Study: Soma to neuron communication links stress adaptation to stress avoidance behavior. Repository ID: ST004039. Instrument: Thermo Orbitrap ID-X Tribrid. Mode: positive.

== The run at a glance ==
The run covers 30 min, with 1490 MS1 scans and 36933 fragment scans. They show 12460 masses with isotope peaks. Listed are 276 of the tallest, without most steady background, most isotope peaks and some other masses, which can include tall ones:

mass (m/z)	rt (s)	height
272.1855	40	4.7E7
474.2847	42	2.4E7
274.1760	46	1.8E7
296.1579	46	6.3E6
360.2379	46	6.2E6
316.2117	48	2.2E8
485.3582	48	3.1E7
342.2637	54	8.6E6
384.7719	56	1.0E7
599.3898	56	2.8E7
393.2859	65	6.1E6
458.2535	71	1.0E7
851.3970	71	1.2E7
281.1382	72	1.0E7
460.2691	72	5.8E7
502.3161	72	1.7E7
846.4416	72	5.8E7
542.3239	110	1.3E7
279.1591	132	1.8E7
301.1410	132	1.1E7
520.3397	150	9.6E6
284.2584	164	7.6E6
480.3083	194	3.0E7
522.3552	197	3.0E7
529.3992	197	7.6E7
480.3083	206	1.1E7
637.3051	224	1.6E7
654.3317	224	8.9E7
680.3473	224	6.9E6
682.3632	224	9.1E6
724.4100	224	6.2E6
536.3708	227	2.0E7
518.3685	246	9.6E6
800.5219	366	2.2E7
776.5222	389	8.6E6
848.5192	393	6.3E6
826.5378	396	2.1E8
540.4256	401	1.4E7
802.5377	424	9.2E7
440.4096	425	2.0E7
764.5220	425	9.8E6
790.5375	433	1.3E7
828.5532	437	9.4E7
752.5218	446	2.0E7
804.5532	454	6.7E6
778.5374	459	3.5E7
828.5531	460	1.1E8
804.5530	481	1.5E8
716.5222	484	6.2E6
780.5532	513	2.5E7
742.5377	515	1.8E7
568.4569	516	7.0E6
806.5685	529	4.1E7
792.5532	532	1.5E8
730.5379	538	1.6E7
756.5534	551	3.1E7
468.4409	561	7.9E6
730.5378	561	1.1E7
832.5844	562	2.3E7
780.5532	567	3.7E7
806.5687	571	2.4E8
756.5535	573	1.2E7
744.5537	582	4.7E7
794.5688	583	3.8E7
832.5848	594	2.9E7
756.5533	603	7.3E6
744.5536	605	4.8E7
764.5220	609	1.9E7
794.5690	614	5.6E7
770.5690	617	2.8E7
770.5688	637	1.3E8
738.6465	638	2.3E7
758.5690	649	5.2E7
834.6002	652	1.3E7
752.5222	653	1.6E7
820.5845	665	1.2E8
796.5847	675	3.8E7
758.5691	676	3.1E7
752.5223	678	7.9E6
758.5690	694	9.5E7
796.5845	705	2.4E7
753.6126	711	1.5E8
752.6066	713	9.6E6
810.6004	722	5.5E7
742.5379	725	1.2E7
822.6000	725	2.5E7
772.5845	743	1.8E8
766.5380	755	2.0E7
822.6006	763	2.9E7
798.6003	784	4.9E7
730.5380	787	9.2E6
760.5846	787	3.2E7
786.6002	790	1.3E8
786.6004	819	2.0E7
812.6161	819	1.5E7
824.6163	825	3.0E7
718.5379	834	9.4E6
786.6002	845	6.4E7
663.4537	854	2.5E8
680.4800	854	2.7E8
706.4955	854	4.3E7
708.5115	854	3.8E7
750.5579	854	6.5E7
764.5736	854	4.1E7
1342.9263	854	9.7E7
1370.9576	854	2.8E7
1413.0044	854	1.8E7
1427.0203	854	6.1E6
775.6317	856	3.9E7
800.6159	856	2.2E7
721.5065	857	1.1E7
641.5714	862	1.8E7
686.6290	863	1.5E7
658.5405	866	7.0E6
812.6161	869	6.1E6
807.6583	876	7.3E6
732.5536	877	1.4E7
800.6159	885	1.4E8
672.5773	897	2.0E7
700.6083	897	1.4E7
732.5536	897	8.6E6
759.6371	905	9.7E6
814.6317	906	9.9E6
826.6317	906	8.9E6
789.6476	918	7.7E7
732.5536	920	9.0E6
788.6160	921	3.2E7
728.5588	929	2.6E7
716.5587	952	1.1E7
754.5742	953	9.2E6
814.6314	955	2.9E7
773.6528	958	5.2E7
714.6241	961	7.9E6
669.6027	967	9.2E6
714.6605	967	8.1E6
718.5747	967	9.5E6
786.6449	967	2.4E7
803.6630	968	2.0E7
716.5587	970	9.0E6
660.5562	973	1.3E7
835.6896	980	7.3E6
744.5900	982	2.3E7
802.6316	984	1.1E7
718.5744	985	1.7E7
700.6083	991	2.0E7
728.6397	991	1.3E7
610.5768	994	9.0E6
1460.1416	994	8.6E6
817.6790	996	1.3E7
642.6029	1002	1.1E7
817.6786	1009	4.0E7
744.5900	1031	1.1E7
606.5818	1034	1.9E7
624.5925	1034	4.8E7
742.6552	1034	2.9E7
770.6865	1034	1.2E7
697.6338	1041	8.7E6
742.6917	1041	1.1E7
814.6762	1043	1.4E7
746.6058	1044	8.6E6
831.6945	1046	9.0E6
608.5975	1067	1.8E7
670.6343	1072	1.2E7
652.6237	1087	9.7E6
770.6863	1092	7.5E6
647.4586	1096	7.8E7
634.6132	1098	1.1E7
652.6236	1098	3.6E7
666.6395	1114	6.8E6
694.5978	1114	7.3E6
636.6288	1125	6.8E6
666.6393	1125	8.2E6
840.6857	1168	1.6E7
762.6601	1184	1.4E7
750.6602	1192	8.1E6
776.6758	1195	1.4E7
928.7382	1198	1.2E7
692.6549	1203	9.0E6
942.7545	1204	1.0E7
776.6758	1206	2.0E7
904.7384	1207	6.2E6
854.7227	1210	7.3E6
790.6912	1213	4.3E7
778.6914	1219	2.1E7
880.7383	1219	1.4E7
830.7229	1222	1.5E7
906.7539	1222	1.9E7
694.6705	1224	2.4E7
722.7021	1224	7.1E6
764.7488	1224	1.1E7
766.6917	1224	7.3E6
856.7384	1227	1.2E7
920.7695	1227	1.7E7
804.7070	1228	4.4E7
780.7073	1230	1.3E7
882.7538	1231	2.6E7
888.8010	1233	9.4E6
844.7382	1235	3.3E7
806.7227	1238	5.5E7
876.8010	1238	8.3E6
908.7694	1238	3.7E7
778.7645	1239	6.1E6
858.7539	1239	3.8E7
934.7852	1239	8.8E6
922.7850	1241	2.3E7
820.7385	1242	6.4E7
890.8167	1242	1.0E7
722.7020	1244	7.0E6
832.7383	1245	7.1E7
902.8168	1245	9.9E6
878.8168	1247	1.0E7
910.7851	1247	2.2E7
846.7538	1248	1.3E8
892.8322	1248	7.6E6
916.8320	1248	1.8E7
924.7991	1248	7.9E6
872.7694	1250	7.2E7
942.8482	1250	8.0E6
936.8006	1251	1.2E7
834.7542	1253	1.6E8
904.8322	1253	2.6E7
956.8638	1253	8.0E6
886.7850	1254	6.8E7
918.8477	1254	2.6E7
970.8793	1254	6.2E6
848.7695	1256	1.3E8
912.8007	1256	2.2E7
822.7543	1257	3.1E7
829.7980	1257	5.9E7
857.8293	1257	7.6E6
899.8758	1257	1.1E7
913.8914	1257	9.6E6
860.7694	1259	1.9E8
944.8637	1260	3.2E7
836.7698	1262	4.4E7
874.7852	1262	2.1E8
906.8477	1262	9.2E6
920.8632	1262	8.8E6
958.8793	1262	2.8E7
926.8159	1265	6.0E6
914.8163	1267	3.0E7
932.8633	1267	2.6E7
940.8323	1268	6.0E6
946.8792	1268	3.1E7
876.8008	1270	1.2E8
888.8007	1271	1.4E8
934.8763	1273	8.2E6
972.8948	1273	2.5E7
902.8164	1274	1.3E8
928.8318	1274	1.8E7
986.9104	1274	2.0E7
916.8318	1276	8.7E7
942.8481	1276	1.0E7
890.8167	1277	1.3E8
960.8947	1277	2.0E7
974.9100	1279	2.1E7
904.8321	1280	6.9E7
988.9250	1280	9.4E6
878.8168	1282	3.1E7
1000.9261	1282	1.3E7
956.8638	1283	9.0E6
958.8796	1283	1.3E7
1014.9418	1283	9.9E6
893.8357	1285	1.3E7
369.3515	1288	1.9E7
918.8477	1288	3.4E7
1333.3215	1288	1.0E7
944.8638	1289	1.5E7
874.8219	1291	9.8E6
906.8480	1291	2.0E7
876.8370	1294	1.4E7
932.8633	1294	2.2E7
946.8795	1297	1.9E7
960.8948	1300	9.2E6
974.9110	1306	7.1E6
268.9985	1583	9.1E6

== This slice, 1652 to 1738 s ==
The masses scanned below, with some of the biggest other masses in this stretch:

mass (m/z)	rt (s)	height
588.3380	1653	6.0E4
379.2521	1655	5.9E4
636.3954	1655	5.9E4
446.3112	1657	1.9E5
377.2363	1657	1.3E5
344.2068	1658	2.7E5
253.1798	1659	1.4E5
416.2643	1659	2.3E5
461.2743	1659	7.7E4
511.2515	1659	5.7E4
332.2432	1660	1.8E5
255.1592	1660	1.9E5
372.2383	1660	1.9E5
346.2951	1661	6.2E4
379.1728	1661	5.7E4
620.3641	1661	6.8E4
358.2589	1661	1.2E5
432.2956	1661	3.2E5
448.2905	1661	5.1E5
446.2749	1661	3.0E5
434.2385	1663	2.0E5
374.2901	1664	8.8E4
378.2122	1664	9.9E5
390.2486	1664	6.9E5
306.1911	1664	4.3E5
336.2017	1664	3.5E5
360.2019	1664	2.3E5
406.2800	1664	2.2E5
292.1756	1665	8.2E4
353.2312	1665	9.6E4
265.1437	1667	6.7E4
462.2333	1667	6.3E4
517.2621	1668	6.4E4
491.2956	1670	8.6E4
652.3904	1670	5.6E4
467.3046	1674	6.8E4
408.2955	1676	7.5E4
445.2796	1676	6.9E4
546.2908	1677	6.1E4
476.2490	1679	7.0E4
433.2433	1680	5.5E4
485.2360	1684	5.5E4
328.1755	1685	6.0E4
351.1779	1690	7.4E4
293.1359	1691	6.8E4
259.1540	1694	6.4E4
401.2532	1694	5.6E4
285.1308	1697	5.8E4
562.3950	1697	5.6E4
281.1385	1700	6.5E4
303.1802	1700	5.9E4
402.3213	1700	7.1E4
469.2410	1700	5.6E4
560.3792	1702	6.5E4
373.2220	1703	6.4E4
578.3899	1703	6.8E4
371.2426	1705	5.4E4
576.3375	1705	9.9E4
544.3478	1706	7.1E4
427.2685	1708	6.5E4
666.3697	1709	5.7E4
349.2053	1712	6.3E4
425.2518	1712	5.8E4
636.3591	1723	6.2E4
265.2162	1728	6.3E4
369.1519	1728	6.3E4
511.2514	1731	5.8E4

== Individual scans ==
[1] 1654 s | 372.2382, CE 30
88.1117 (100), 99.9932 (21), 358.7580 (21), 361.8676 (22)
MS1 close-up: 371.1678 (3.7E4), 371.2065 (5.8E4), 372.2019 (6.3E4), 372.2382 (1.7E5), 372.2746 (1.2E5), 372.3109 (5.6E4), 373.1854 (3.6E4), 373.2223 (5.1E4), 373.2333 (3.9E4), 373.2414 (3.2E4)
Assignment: Tentative composition C19H34NO6+. This ion alone may not settle the call. The spectrum may be mixed.
Peak formulas, by exact mass:
  88.1117 C5H14N+

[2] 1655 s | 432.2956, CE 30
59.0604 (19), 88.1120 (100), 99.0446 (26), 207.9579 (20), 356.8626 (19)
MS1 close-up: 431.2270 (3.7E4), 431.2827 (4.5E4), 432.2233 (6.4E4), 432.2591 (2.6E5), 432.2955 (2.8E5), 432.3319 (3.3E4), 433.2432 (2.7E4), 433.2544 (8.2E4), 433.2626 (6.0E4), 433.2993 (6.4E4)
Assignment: Tentative composition C22H42NO7+. This scan alone may not settle the call. The spectrum may be mixed.
Peak formulas, by exact mass:
  99.0446 C5H7O2+
  88.1120 C5H14N+

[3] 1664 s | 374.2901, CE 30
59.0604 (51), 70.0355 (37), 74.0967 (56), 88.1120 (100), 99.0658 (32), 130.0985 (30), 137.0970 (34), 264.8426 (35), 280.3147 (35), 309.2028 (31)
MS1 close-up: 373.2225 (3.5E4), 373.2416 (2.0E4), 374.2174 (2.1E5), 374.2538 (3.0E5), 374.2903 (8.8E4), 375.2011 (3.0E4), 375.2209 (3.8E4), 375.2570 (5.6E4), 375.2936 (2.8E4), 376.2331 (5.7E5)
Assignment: Tentative composition C20H40NO5+. The spectrum may be mixed.

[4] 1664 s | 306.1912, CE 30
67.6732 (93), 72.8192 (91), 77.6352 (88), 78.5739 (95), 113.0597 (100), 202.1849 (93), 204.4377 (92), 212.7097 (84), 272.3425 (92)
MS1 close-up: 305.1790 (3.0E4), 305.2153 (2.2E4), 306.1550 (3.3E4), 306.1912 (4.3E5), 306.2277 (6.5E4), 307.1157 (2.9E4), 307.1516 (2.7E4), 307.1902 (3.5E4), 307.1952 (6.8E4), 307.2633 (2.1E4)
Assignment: Ion formula C14H28NO6+; adduct and structure open. This scan alone may not settle the call. Some main peaks are unassigned, so the spectrum may be mixed.

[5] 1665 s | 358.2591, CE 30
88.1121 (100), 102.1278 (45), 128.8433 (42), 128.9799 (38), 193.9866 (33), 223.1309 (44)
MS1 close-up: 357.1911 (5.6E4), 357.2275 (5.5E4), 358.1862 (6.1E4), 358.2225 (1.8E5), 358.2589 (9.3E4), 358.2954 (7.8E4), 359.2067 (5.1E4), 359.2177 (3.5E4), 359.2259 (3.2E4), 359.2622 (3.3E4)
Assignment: Tentative composition C19H36NO5+. This scan alone may not settle the call. Some main peaks are unassigned, so the spectrum may be mixed. The spectrum may be mixed.

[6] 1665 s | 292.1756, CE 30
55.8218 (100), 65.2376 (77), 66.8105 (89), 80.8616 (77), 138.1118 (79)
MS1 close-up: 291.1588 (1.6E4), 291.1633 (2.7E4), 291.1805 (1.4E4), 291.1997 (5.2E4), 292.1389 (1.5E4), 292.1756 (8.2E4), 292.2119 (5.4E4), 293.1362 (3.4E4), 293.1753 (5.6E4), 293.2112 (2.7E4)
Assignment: Ion formula C13H26NO6+; adduct and structure open. This ion alone may not settle the call. Some main peaks are unassigned, so the spectrum may be mixed. The spectrum may be mixed.

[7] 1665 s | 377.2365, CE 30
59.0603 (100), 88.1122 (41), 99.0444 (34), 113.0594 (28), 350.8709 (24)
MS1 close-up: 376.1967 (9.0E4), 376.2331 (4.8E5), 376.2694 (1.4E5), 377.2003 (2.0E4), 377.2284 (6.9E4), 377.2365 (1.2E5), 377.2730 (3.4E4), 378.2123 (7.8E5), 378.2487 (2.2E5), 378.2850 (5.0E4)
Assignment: Tentative composition C18H34NO7+. The selected precursor is its M+1 isotope peak. The spectrum may be mixed.

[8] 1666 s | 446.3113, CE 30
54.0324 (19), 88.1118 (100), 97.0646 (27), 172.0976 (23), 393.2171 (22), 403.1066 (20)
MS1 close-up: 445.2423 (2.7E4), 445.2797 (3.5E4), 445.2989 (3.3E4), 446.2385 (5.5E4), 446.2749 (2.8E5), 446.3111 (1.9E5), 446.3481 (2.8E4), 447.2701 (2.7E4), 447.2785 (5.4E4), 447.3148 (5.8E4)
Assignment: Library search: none. Formula candidates: C23H44NO7+ 0.24. Low-mass fragments fit 97.0646 C6H9O+, 88.1118 C5H14N+. The spectrum may be mixed.

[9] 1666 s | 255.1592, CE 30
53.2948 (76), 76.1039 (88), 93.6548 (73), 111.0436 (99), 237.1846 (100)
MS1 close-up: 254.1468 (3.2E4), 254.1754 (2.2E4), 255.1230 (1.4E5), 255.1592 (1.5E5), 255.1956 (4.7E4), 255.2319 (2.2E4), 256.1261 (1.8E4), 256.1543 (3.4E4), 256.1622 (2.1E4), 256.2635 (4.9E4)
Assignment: Ion formula C14H23O4+; adduct and structure open. This scan alone may not settle the call. Some main peaks are unassigned, so the spectrum may be mixed. The spectrum may be mixed.

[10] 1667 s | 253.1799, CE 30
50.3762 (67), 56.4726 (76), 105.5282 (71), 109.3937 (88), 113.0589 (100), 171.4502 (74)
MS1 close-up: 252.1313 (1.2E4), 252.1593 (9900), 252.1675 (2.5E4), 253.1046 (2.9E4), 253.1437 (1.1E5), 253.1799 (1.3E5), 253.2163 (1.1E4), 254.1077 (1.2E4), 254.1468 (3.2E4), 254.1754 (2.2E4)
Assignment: Tentative composition C15H25O3+. This scan alone may not settle the call. Some main peaks are unassigned, so the spectrum may be mixed. The spectrum may be mixed.

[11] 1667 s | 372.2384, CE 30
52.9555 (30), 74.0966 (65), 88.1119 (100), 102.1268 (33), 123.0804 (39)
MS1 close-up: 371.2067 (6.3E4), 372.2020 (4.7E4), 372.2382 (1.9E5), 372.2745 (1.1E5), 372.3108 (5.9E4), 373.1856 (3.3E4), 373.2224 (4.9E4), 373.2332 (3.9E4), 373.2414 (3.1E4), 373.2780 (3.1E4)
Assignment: Tentative composition C19H34NO6+. This ion alone may not settle the call. The spectrum may be mixed.
Peak formulas, by exact mass:
  123.0804 C8H11O+
  102.1268 C6H16N+
  88.1119 C5H14N+
  74.0966 C4H12N+

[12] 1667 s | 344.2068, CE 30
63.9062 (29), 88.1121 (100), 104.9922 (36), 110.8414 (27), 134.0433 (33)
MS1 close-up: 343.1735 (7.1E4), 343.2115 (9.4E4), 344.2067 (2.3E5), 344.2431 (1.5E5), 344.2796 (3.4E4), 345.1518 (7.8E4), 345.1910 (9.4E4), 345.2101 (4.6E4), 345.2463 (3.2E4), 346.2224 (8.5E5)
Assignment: Tentative composition C17H30NO6+. This scan alone may not settle the call. The spectrum may be mixed.

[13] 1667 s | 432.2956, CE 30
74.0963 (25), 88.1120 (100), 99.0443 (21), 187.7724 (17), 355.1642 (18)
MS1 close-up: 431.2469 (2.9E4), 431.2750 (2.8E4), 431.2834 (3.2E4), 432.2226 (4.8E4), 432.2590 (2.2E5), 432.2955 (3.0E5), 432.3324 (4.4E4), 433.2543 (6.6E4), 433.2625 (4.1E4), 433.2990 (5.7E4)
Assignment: Tentative composition C22H42NO7+. This scan alone may not settle the call. The spectrum may be mixed.
Peak formulas, by exact mass:
  99.0443 C5H7O2+
  88.1120 C5H14N+
  74.0963 C4H12N+

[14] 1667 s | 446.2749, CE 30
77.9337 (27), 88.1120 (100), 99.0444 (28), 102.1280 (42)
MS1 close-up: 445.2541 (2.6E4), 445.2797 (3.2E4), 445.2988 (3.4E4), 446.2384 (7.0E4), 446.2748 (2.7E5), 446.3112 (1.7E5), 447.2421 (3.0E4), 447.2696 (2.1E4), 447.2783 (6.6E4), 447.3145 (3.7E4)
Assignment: Tentative composition C22H40NO8+. This ion alone may not settle the call. The spectrum may be mixed.
Peak formulas, by exact mass:
  102.1280 C6H16N+
  99.0444 C5H7O2+
  88.1120 C5H14N+

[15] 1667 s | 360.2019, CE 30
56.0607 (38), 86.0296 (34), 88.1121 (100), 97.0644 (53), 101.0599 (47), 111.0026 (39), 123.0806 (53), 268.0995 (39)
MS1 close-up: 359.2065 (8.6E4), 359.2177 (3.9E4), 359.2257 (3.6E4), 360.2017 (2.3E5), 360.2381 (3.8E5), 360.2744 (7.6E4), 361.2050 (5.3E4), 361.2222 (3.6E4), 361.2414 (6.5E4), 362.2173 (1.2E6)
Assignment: Tentative composition C17H30NO7+. This scan alone may not settle the call. The spectrum may be mixed.
Peak formulas, by exact mass:
  123.0806 C8H11O+
  101.0599 C5H9O2+
  97.0644 C6H9O+
  88.1121 C5H14N+

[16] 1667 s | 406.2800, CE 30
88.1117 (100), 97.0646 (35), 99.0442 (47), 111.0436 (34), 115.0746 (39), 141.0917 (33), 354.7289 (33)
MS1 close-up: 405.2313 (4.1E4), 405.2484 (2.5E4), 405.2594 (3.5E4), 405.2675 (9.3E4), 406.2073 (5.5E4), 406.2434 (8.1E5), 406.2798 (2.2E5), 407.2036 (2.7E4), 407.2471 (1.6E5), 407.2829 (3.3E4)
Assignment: Tentative composition C20H40NO7+. This scan alone may not settle the call. The spectrum may be mixed.
Peak formulas, by exact mass:
  141.0917 C8H13O2+
  115.0746 C6H11O2+
  111.0436 C6H7O2+
  99.0442 C5H7O2+
  97.0646 C6H9O+
  88.1117 C5H14N+

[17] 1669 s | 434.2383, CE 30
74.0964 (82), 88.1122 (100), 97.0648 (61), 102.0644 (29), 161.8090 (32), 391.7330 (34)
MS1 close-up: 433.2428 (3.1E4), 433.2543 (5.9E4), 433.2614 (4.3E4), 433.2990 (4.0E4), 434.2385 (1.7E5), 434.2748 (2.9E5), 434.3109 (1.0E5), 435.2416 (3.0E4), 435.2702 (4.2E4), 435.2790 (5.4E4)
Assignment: Tentative composition C20H36NO9+. This scan alone may not settle the call. The spectrum may be mixed.
Peak formulas, by exact mass:
  97.0648 C6H9O+
  88.1122 C5H14N+
  74.0964 C4H12N+

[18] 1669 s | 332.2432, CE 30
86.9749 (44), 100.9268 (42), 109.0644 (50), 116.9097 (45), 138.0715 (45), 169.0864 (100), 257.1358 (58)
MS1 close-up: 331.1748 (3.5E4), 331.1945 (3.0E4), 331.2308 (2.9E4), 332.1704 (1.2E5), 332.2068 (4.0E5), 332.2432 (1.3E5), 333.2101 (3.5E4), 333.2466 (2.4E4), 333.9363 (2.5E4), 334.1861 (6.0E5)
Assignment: Tentative composition C17H34NO5+. This scan alone may not settle the call. Some main peaks are unassigned, so the spectrum may be mixed. The spectrum may be mixed.

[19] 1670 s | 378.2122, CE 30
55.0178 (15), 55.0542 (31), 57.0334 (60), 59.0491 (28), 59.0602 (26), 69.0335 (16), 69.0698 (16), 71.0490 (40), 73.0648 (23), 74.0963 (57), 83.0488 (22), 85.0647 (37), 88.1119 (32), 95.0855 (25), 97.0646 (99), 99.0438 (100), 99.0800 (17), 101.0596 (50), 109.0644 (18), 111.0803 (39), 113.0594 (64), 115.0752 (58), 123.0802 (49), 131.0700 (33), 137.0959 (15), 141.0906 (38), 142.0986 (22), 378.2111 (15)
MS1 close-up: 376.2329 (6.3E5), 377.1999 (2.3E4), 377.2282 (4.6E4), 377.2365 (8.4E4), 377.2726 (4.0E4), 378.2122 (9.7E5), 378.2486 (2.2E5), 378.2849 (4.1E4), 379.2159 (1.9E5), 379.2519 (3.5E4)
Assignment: Ion formula C17H32NO8+; adduct and structure open.
Peak formulas, by exact mass:
  378.2111 precursor
  141.0906 C8H13O2+
  137.0959 C9H13O+
  131.0700 C6H11O3+
  123.0802 C8H11O+
  115.0752 C6H11O2+
  113.0594 C6H9O2+
  111.0803 C7H11O+
  109.0644 C7H9O+
  101.0596 C5H9O2+
  99.0800 C6H11O+
  99.0438 C5H7O2+
  97.0646 C6H9O+
  95.0855 C7H11+
  85.0647 C5H9O+
  83.0488 C5H7O+
  73.0648 C4H9O+
  71.0490 C4H7O+
  69.0698 C5H9+
  69.0335 C4H5O+
  59.0491 C3H7O+
  57.0334 C3H5O+
  55.0542 C4H7+
  55.0178 C3H3O+

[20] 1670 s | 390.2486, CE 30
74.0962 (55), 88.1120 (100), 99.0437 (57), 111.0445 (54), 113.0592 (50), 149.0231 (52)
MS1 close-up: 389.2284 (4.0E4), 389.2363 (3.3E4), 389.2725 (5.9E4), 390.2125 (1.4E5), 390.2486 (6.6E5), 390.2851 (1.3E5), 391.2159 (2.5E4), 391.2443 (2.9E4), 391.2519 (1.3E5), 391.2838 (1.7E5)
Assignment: Tentative composition C19H36NO7+.
Peak formulas, by exact mass:
  149.0231 C8H5O3+
  113.0592 C6H9O2+
  111.0445 C6H7O2+
  99.0437 C5H7O2+
  88.1120 C5H14N+
  74.0962 C4H12N+

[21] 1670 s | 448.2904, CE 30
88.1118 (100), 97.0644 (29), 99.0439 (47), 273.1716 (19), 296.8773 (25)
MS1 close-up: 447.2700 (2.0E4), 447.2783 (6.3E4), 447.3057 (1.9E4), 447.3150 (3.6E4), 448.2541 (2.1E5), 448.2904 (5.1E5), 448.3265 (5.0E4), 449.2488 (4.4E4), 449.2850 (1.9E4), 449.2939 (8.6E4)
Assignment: Ion formula C22H42NO8+; adduct and structure open. This scan alone may not settle the call.
Peak formulas, by exact mass:
  99.0439 C5H7O2+
  97.0644 C6H9O+

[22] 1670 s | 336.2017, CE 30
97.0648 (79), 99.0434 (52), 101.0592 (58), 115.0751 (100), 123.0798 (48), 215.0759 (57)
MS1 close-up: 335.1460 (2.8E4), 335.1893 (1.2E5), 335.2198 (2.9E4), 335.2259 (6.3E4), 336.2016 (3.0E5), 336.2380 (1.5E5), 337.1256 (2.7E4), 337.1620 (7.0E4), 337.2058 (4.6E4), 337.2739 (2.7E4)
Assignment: Ion formula C15H30NO7+; adduct and structure open.
Peak formulas, by exact mass:
  123.0798 C8H11O+
  115.0751 C6H11O2+
  101.0592 C5H9O2+
  99.0434 C5H7O2+
  97.0648 C6H9O+

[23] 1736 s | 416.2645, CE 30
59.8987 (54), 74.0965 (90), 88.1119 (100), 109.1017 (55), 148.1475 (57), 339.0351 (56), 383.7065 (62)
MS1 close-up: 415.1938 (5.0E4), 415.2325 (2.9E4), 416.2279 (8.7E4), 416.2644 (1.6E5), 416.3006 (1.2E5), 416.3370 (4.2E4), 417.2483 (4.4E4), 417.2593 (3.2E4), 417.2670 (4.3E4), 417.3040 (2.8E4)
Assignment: Tentative composition C21H38NO7+. This ion alone may not settle the call. The spectrum may be mixed.
Peak formulas, by exact mass:
  109.1017 C8H13+
  88.1119 C5H14N+
  74.0965 C4H12N+

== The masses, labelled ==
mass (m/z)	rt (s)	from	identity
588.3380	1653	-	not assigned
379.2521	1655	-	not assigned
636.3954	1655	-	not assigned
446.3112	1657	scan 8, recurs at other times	not assigned (perhaps background, or a peak's tail)
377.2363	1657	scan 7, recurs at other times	perhaps an isotope peak of C18H34NO7+ (perhaps background, or a peak's tail)
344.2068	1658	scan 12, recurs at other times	tentatively C17H30NO6+ (the spectrum may be mixed) (perhaps background, or a peak's tail)
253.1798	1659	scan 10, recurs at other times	tentatively C15H25O3+ (the spectrum may be mixed) (perhaps background, or a peak's tail)
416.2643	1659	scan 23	tentatively C21H38NO7+ (the spectrum may be mixed)
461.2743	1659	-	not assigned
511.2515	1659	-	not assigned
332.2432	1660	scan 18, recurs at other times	tentatively C17H34NO5+ (the spectrum may be mixed) (perhaps background, or a peak's tail)
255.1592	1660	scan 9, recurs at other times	probably C14H23O4+ (the spectrum may be mixed) (perhaps background, or a peak's tail)
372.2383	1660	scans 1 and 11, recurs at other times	tentatively C19H34NO6+ (the spectrum may be mixed) (perhaps background, or a peak's tail)
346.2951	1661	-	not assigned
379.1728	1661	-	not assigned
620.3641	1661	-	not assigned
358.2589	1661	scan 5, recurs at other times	tentatively C19H36NO5+ (the spectrum may be mixed) (perhaps background, or a peak's tail)
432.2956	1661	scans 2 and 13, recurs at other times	tentatively C22H42NO7+ (the spectrum may be mixed) (perhaps background, or a peak's tail)
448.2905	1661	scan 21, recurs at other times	probably C22H42NO8+ (perhaps background, or a peak's tail)
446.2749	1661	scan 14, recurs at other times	tentatively C22H40NO8+ (the spectrum may be mixed) (perhaps background, or a peak's tail)
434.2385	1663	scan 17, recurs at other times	tentatively C20H36NO9+ (the spectrum may be mixed) (perhaps background, or a peak's tail)
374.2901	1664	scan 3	tentatively C20H40NO5+ (the spectrum may be mixed)
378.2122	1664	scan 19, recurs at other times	C17H32NO8+ (perhaps background, or a peak's tail)
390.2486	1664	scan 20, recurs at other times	tentatively C19H36NO7+ (perhaps background, or a peak's tail)
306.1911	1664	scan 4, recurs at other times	probably C14H28NO6+ (the spectrum may be mixed) (perhaps background, or a peak's tail)
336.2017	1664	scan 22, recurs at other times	C15H30NO7+ (perhaps background, or a peak's tail)
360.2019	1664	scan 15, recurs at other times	tentatively C17H30NO7+ (the spectrum may be mixed) (perhaps background, or a peak's tail)
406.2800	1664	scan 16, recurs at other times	tentatively C20H40NO7+ (the spectrum may be mixed) (perhaps background, or a peak's tail)
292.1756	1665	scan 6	probably C13H26NO6+ (the spectrum may be mixed)
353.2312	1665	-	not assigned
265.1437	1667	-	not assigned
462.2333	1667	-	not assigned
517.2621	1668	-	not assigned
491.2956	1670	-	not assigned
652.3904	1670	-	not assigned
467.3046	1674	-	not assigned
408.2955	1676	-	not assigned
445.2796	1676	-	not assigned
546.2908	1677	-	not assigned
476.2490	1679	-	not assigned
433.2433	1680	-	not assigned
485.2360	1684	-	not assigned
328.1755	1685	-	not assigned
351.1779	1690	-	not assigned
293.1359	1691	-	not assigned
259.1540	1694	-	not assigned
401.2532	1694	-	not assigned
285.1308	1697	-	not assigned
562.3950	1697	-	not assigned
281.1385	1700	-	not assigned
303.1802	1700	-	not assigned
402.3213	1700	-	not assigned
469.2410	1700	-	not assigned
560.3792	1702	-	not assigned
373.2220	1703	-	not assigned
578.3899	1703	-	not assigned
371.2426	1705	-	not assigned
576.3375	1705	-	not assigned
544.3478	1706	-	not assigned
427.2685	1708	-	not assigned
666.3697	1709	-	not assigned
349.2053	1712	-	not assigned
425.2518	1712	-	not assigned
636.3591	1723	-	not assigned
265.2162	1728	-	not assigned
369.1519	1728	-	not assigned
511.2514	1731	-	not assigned